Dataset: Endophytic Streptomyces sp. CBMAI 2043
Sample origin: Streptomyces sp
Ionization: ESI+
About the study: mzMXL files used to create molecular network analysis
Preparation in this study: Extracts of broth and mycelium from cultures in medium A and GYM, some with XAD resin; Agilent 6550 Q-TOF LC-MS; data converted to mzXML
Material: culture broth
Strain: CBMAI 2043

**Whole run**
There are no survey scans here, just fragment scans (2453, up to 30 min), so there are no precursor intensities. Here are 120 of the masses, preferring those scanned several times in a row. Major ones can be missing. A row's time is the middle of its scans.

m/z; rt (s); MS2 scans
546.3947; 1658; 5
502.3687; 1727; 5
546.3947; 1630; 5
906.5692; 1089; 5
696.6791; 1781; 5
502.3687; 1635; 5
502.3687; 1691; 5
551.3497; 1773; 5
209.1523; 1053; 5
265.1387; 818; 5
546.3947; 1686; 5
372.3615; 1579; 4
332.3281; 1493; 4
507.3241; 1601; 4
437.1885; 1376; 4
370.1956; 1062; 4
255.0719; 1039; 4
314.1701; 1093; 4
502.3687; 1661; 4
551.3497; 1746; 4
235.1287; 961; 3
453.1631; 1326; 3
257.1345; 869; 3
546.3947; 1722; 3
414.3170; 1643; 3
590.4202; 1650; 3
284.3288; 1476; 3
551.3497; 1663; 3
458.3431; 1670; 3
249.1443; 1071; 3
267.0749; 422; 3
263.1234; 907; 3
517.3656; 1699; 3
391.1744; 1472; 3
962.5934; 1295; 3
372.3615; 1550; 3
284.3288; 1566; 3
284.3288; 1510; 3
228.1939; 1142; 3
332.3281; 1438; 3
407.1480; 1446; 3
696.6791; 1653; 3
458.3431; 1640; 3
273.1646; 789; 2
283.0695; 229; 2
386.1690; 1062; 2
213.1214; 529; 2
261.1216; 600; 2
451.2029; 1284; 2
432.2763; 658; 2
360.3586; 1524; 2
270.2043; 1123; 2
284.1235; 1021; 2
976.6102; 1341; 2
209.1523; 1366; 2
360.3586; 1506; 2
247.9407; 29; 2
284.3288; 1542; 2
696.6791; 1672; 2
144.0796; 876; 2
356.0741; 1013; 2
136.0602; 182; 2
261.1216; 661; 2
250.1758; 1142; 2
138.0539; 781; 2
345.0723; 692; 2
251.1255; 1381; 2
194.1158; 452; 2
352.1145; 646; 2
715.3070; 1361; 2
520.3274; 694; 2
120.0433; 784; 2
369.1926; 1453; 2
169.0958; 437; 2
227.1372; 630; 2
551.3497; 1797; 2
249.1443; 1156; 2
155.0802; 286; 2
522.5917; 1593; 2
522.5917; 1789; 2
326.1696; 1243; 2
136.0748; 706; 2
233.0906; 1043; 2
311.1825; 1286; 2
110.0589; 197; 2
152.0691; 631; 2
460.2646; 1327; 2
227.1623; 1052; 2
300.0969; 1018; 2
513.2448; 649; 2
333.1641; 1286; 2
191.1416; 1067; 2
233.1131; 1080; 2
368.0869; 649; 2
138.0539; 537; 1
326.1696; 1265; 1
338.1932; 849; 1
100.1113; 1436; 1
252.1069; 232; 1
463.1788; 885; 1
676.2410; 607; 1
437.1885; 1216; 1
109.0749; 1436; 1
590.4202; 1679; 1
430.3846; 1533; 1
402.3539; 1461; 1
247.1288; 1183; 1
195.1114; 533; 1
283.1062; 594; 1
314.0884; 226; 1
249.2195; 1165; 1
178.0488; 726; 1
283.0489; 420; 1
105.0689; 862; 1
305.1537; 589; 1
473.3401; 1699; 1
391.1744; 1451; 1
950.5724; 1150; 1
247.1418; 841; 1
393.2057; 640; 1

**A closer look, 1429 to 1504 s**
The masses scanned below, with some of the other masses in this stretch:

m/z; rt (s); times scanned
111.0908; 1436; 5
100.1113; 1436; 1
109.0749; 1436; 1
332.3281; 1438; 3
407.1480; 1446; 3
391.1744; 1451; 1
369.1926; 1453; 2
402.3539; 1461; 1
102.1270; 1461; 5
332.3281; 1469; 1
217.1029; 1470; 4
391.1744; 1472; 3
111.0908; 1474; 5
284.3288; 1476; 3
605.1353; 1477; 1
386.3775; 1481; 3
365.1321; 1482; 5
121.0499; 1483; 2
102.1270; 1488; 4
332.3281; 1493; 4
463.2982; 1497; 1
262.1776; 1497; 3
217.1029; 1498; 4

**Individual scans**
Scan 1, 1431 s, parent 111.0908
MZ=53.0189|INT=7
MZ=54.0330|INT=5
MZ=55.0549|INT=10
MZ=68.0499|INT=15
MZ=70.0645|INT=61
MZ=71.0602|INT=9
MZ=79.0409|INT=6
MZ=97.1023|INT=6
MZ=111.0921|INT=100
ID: Composition C6H11N2+; not identified further.
Annotated peaks: 111.0921 C6H11N2+ precursor; 71.0602 C3H7N2+ loss of C3H4; 70.0645 C4H8N+ loss of C2H3N; 68.0499 C4H6N+ loss of C2H5N; 55.0549 C4H7+ loss of C2H4N2; 54.0330 C3H4N+ loss of C3H7N

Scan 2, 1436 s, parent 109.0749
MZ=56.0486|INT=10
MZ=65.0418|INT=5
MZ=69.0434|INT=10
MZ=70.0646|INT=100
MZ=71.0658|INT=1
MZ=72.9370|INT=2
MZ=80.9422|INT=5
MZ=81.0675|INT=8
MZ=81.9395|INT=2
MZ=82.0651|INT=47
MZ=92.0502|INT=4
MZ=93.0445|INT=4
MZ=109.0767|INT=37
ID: Likely formula C6H8N2 ([M+H]+, ion C6H9N2+).
Candidates for C6H8N2 [M+H]+, with the chance of each: 0.43 2,5-dimethylpyrazine, Cc1cnc(C)cn1; 0.57 other
Annotated peaks: 109.0767 C6H9N2+ precursor; 92.0502 C6H6N+ loss of NH3; 82.0651 C5H8N+ loss of HCN; 70.0646 C4H8N+ loss of C2HN; 56.0486 C3H6N+ loss of C3H3N

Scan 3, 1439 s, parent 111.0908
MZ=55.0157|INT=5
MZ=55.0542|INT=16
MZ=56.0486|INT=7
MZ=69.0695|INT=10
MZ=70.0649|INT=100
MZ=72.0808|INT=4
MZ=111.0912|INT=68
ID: Composition C6H11N2+; not identified further.
Annotated peaks: 111.0912 C6H11N2+ precursor; 72.0808 C4H10N+ loss of C2HN; 70.0649 C4H8N+ loss of C2H3N; 69.0695 C5H9+ loss of CH2N2; 56.0486 C3H6N+ loss of C3H5N; 55.0542 C4H7+ loss of C2H4N2

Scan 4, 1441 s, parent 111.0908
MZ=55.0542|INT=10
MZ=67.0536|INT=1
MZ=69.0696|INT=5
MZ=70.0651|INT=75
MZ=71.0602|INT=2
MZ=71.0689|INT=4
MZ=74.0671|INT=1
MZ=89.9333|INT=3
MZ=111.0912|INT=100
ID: Composition C6H11N2+; not identified further.
Annotated peaks: 111.0912 C6H11N2+ precursor; 70.0651 C4H8N+ loss of C2H3N; 69.0696 C5H9+ loss of CH2N2; 55.0542 C4H7+ loss of C2H4N2

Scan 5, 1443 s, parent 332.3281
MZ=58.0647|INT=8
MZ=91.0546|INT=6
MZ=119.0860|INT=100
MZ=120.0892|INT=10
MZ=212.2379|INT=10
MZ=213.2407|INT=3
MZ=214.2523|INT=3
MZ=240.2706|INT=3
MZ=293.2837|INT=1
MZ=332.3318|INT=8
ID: Composition C23H42N+; not identified further.
Annotated peaks: 332.3318 C23H42N+ precursor; 212.2379 C14H30N+; 119.0860 C9H11+; 91.0546 C7H7+; 58.0647 C3H8N+

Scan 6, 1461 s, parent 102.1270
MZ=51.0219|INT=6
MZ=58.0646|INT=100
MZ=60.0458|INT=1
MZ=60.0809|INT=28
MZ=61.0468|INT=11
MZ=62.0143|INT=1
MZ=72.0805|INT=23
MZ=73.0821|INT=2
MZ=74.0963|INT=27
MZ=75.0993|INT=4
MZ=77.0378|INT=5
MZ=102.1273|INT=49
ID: [M+H]+ of C6H15N; best candidate, uncertain: Triethylamine, CCN(CC)CC.
Candidates for C6H15N [M+H]+, with the chance of each: 0.62 Triethylamine, CCN(CC)CC; 0.38 other
Annotated peaks: 102.1273 C6H16N+ precursor; 74.0963 C4H12N+ loss of C2H4; 72.0805 C4H10N+ loss of C2H6; 60.0809 C3H10N+ loss of C3H6; 58.0646 C3H8N+ loss of C3H8

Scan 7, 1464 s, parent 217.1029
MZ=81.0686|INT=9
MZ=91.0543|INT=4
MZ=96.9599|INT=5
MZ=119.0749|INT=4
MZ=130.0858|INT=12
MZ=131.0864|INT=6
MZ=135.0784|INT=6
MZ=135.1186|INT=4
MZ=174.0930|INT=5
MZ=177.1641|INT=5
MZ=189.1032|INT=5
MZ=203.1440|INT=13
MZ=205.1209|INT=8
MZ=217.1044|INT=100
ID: By mass alone: 91.0543 C7H7+. Commonly read as 91.0543 (benzyl or tropylium), though other structures fit. Formula: undetermined. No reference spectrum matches.

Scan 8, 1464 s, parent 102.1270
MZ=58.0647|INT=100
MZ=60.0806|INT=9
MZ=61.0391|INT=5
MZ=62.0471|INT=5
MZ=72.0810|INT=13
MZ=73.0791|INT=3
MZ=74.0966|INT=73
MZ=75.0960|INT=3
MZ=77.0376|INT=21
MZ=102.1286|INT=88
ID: [M+H]+ of C6H15N; best candidate, uncertain: Triethylamine, CCN(CC)CC.
Candidates for C6H15N [M+H]+, with the chance of each: 0.63 Triethylamine, CCN(CC)CC; 0.37 other
Annotated peaks: 102.1286 C6H16N+ precursor; 74.0966 C4H12N+ loss of C2H4; 72.0810 C4H10N+ loss of C2H6; 60.0806 C3H10N+ loss of C3H6; 58.0647 C3H8N+ loss of C3H8

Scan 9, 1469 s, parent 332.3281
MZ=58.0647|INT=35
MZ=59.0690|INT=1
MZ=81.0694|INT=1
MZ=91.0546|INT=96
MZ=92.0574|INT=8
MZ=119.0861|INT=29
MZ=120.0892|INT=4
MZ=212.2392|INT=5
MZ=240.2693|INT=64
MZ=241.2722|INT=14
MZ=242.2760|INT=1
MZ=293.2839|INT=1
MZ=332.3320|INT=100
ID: Composition C23H42N+; not identified further.
Annotated peaks: 332.3320 C23H42N+ precursor; 240.2693 C16H34N+ loss of C7H8; 119.0861 C9H11+; 91.0546 C7H7+; 58.0647 C3H8N+

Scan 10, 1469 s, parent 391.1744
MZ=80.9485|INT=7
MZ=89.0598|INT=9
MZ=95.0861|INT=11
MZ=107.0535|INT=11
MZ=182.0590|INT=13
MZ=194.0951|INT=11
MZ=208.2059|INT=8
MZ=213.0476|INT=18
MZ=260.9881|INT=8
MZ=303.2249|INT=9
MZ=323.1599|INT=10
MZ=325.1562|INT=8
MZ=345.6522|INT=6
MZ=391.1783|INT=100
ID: By mass alone: 95.0861 C7H11+, 89.0598 C4H9O2+. Commonly read as 89.0598 (polyethylene glycol unit), though other structures fit. Formula: undetermined. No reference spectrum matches.

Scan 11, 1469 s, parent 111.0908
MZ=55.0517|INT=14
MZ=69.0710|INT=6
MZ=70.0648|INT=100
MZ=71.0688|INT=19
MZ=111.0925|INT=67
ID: Composition C6H11N2+; not identified further. A better scan would help confirm this.
Annotated peaks: 111.0925 C6H11N2+ precursor; 70.0648 C4H8N+ loss of C2H3N

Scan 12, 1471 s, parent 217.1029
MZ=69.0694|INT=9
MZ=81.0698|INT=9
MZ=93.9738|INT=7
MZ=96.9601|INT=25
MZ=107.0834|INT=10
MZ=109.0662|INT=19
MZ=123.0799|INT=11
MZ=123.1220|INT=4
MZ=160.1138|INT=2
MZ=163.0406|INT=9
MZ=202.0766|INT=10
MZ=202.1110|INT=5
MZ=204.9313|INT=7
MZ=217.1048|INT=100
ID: By mass alone: 81.0698 C6H9+. Formula: undetermined. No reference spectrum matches.

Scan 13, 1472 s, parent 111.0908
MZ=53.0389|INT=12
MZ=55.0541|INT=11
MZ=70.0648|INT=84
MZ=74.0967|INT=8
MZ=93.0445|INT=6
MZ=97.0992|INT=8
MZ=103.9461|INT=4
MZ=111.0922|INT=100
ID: Composition C6H11N2+; not identified further.
Annotated peaks: 111.0922 C6H11N2+ precursor; 70.0648 C4H8N+ loss of C2H3N; 55.0541 C4H7+ loss of C2H4N2; 53.0389 C4H5+ loss of C2H6N2

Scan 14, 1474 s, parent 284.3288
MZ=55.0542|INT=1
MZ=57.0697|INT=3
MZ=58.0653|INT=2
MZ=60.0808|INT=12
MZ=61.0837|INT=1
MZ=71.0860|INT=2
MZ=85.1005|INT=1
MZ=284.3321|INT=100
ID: Likely formula C19H42N ([M]+, ion C19H42N+). Likely class: Organonitrogen compounds.
Candidates for C19H42N [M]+, with the chance of each: 0.18 cetrimonium, CCCCCCCCCCCCCCCC[N+](C)(C)C; 0.82 other
Annotated peaks: 284.3321 C19H42N+ precursor; 85.1005 C6H13+; 71.0860 C5H11+; 60.0808 C3H10N+; 58.0653 C3H8N+; 57.0697 C4H9+; 55.0542 C4H7+

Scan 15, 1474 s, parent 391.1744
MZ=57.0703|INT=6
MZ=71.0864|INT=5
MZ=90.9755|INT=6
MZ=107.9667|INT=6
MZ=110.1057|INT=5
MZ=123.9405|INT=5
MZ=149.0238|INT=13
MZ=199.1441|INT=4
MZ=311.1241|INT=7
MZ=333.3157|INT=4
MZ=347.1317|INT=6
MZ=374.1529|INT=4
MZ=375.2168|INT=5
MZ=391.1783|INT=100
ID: Mass differences fit NH3 to 374.1529. By mass alone: 71.0864 C5H11+, 57.0703 C4H9+. Formula: undetermined. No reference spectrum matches.

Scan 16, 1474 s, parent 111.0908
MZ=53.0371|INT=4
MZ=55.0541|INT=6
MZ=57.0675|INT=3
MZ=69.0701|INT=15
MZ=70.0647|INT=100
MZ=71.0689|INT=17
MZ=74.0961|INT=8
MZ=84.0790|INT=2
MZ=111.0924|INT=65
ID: Composition C6H11N2+; not identified further.
Annotated peaks: 111.0924 C6H11N2+ precursor; 70.0647 C4H8N+ loss of C2H3N; 69.0701 C5H9+ loss of CH2N2; 55.0541 C4H7+ loss of C2H4N2

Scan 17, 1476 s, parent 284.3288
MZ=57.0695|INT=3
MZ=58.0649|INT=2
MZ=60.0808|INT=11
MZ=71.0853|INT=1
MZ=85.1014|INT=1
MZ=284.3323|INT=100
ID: Likely formula C19H42N ([M]+, ion C19H42N+).
Candidates for C19H42N [M]+, with the chance of each: 0.18 cetrimonium, CCCCCCCCCCCCCCCC[N+](C)(C)C; 0.82 other
Annotated peaks: 284.3323 C19H42N+ precursor; 85.1014 C6H13+; 71.0853 C5H11+; 60.0808 C3H10N+; 58.0649 C3H8N+; 57.0695 C4H9+

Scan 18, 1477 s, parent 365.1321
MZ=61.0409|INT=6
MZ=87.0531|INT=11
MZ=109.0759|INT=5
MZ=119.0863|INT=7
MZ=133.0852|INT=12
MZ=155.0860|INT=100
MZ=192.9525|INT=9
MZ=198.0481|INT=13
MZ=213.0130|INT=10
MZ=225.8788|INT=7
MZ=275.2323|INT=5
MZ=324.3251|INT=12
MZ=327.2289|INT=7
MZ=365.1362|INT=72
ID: Best ion formula, uncertain: C20H22NaO5+.
Candidates for C20H22O5 [M+Na]+, with the chance of each: 0.32 4-O-[(4-phenoxyphenyl)methyl] 1-O-propyl butanedioate, CCCOC(=O)CCC(=O)OCc1ccc(Oc2ccccc2)cc1; 0.04 CCOC(=O)C(=COC1C=C(C)C(=O)O1)C1CCc2c(C)cccc21; 0.03 CCOC(=O)C(=COC1C=C(C)C(=O)O1)C1CCCc2ccccc21; 0.61 other
Annotated peaks: 365.1362 C20H22NaO5+ precursor; 155.0860 C12H11+; 119.0863 C9H11+

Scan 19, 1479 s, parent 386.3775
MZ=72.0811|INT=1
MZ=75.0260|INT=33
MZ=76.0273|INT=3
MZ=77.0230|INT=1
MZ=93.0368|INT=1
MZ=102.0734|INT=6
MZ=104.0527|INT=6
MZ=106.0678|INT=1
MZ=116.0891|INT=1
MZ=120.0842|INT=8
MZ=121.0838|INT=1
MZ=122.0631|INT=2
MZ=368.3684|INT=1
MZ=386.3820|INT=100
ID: Tentative formulas, best first: C24H52NS+, score 0.08. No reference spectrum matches.

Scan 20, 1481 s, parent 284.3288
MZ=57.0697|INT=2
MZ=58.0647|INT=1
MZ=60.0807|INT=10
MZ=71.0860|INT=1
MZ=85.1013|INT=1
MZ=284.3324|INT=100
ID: Likely formula C19H42N ([M]+, ion C19H42N+).
Candidates for C19H42N [M]+, with the chance of each: 0.18 cetrimonium, CCCCCCCCCCCCCCCC[N+](C)(C)C; 0.82 other
Annotated peaks: 284.3324 C19H42N+ precursor; 85.1013 C6H13+; 71.0860 C5H11+; 60.0807 C3H10N+; 58.0647 C3H8N+; 57.0697 C4H9+

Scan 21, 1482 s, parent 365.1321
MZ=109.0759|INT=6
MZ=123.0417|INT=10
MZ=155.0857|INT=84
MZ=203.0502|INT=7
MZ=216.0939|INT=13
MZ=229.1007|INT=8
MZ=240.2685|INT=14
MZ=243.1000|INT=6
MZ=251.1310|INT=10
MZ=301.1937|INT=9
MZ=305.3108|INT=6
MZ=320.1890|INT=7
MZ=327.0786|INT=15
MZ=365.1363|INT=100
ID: Best ion formula, uncertain: C20H22NaO5+. A better scan would help confirm this.
Annotated peaks: 365.1363 C20H22NaO5+ precursor; 243.1000 C13H16NaO3+; 229.1007 C18H13+; 216.0939 C17H12+•; 155.0857 C12H11+; 123.0417 C5H8NaO2+

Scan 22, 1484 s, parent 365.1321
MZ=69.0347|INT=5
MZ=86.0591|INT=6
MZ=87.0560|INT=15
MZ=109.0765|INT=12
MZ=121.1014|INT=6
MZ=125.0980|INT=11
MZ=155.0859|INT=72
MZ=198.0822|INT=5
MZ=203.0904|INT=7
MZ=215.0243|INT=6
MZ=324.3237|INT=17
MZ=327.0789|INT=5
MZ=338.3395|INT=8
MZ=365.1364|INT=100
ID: Best ion formula, uncertain: C20H22NaO5+. A better scan would help confirm this.
Annotated peaks: 365.1364 C20H22NaO5+ precursor; 155.0859 C12H11+; 121.1014 C9H13+

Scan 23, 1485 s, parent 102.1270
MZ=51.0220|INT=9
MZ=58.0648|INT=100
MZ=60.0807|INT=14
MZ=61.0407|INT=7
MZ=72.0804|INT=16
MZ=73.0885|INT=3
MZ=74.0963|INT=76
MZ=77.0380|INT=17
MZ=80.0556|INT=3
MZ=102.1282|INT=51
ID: [M+H]+ of C6H15N; best candidate, uncertain: Triethylamine, CCN(CC)CC.
Candidates for C6H15N [M+H]+, with the chance of each: 0.63 Triethylamine, CCN(CC)CC; 0.37 other
Annotated peaks: 102.1282 C6H16N+ precursor; 74.0963 C4H12N+ loss of C2H4; 72.0804 C4H10N+ loss of C2H6; 60.0807 C3H10N+ loss of C3H6; 58.0648 C3H8N+ loss of C3H8

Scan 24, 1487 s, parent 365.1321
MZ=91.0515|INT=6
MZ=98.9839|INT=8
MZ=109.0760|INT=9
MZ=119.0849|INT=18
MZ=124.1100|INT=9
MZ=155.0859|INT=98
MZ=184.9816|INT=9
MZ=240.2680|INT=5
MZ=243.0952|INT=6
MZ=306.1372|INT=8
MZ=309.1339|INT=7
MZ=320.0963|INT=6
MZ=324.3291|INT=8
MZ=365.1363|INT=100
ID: Best ion formula, uncertain: C20H22NaO5+.
Annotated peaks: 365.1363 C20H22NaO5+ precursor; 155.0859 C12H11+; 119.0849 C9H11+

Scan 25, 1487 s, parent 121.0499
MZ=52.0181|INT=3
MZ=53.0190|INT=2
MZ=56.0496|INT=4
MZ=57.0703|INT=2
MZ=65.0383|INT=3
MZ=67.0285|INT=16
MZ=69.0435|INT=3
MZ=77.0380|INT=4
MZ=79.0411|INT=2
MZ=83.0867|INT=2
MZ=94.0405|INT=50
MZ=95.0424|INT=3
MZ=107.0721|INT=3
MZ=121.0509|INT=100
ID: [M+H]+ of C5H4N4; best candidate, uncertain: Purine, c1ncc2nc[nH]c2n1.
Candidates for C5H4N4 [M+H]+, with the chance of each: 0.67 Purine, c1ncc2nc[nH]c2n1; 0.03 2,4,7,8-tetrazabicyclo[4.2.1]nona-1(8),2,4,6(9)-tetraene, C1=NC=Nc2cc1[nH]n2; 0.30 other
Annotated peaks: 121.0509 C5H5N4+ precursor; 94.0405 C4H4N3+ loss of HCN; 67.0285 C3H3N2+ loss of C2H2N2; 52.0181 C3H2N+ loss of C2H3N3

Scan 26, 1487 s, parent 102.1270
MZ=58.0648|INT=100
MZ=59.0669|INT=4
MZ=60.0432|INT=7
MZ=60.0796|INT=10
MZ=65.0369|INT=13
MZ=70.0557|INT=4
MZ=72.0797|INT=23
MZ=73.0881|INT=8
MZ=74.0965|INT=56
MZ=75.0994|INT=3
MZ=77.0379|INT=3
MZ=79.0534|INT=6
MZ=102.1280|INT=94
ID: Best ion formula, uncertain: C6H16N+. This spectrum alone may not be enough to confirm it.
Candidates for C6H15N [M+H]+, with the chance of each: 0.44 Triethylamine, CCN(CC)CC; 0.56 other
Annotated peaks: 102.1280 C6H16N+ precursor; 74.0965 C4H12N+ loss of C2H4; 58.0648 C3H8N+ loss of C3H8

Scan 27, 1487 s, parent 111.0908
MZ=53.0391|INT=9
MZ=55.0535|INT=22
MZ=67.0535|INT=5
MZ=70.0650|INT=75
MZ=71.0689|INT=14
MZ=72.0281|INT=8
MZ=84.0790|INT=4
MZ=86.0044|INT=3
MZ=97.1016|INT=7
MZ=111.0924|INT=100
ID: Composition C6H11N2+; not identified further.
Annotated peaks: 111.0924 C6H11N2+ precursor; 70.0650 C4H8N+ loss of C2H3N; 67.0535 C5H7+ loss of CH4N2; 55.0535 C4H7+ loss of C2H4N2; 53.0391 C4H5+ loss of C2H6N2

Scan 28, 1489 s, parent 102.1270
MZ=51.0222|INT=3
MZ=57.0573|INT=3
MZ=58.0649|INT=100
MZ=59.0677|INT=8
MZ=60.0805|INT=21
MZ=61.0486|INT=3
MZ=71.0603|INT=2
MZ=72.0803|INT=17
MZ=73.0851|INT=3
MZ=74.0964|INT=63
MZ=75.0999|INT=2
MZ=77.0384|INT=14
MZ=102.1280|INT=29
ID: [M+H]+ of C6H15N; best candidate, uncertain: Triethylamine, CCN(CC)CC.
Candidates for C6H15N [M+H]+, with the chance of each: 0.63 Triethylamine, CCN(CC)CC; 0.37 other
Annotated peaks: 102.1280 C6H16N+ precursor; 74.0964 C4H12N+ loss of C2H4; 72.0803 C4H10N+ loss of C2H6; 60.0805 C3H10N+ loss of C3H6; 58.0649 C3H8N+ loss of C3H8

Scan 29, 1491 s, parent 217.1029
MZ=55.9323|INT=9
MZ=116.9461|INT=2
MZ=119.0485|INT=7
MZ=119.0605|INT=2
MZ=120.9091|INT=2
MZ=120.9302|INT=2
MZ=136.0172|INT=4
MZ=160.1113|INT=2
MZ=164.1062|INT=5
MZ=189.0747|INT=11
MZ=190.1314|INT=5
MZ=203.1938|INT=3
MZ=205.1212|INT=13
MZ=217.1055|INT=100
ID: Mass differences fit C2H4 to 189.0747. Formula: undetermined. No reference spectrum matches.

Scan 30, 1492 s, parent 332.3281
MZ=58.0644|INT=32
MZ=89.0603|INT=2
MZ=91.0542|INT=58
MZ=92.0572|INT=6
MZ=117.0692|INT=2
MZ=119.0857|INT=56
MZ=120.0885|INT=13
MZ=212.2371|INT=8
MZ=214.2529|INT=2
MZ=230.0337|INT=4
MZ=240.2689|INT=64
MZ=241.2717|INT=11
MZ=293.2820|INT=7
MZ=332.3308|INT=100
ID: Best ion formula, uncertain: C23H42N+.
Candidates for C23H42N [M]+, with the chance of each: 0.27 dodecyl-[(4-ethylphenyl)methyl]-dimethylazanium, CCCCCCCCCCCC[N+](C)(C)Cc1ccc(CC)cc1; 0.08 Benzyl-dimethyl-tetradecylammonium, CCCCCCCCCCCCCC[N+](C)(C)Cc1ccccc1; 0.06 dodecyl-dimethyl-(1-phenylpropan-2-yl)azanium, CCCCCCCCCCCC[N+](C)(C)C(C)Cc1ccccc1; 0.59 other
Annotated peaks: 332.3308 C23H42N+ precursor; 240.2689 C16H34N+ loss of C7H8; 212.2371 C14H30N+; 119.0857 C9H11+; 91.0542 C7H7+; 58.0644 C3H8N+

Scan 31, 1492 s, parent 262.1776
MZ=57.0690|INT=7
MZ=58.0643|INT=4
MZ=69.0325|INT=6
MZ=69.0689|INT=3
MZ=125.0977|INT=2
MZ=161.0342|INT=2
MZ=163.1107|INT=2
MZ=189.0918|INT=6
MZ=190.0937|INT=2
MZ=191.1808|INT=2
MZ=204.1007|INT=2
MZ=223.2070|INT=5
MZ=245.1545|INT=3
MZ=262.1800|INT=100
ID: Best ion formula, uncertain: C16H24NO2+.

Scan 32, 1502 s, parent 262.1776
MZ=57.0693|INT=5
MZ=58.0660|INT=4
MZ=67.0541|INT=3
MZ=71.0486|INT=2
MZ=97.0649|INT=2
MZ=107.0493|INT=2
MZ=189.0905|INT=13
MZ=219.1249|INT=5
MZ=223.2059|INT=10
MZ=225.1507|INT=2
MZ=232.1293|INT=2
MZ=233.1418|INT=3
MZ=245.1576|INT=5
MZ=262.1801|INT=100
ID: Composition C16H24NO2+; not identified further.
Annotated peaks: 262.1801 C16H24NO2+ precursor; 233.1418 C14H19NO2+•; 225.1507 C16H19N+•; 219.1249 C13H17NO2+•; 189.0905 C12H13O2+ loss of C4H11N; 107.0493 C7H7O+; 97.0649 C6H9O+; 71.0486 C4H7O+; 67.0541 C5H7+; 58.0660 C3H8N+; 57.0693 C4H9+

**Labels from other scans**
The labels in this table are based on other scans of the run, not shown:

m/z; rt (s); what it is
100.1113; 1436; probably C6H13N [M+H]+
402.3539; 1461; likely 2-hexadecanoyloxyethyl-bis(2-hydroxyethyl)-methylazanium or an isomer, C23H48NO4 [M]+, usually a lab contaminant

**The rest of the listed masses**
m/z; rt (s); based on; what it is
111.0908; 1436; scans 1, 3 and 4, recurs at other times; C6H11N2+ (perhaps background, or a peak's tail)
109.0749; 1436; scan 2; probably C6H8N2 [M+H]+
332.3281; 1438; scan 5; C23H42N+
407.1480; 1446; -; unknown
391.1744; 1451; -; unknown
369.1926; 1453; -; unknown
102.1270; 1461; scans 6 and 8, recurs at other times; tentatively Triethylamine, C6H15N [M+H]+, usually a lab contaminant (perhaps background, or a peak's tail)
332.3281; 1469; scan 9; C23H42N+
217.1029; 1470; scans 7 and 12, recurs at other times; unknown (perhaps background, or a peak's tail)
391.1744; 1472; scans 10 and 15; unknown
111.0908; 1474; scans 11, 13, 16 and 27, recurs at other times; probably C6H11N2+ (perhaps background, or a peak's tail)
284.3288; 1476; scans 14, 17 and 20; probably C19H42N [M]+
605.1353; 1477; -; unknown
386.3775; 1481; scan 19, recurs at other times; unknown (perhaps background, or a peak's tail)
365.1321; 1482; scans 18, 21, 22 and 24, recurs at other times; tentatively C20H22NaO5+ (perhaps background, or a peak's tail)
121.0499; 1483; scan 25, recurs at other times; tentatively Purine, C5H4N4 [M+H]+ (perhaps background, or a peak's tail)
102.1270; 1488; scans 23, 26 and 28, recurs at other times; tentatively Triethylamine, C6H15N [M+H]+, usually a lab contaminant (perhaps background, or a peak's tail)
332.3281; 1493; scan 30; tentatively C23H42N+
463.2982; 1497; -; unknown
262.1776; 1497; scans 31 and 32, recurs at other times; tentatively C16H24NO2+ (perhaps background, or a peak's tail)
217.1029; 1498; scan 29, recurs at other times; unknown (perhaps background, or a peak's tail)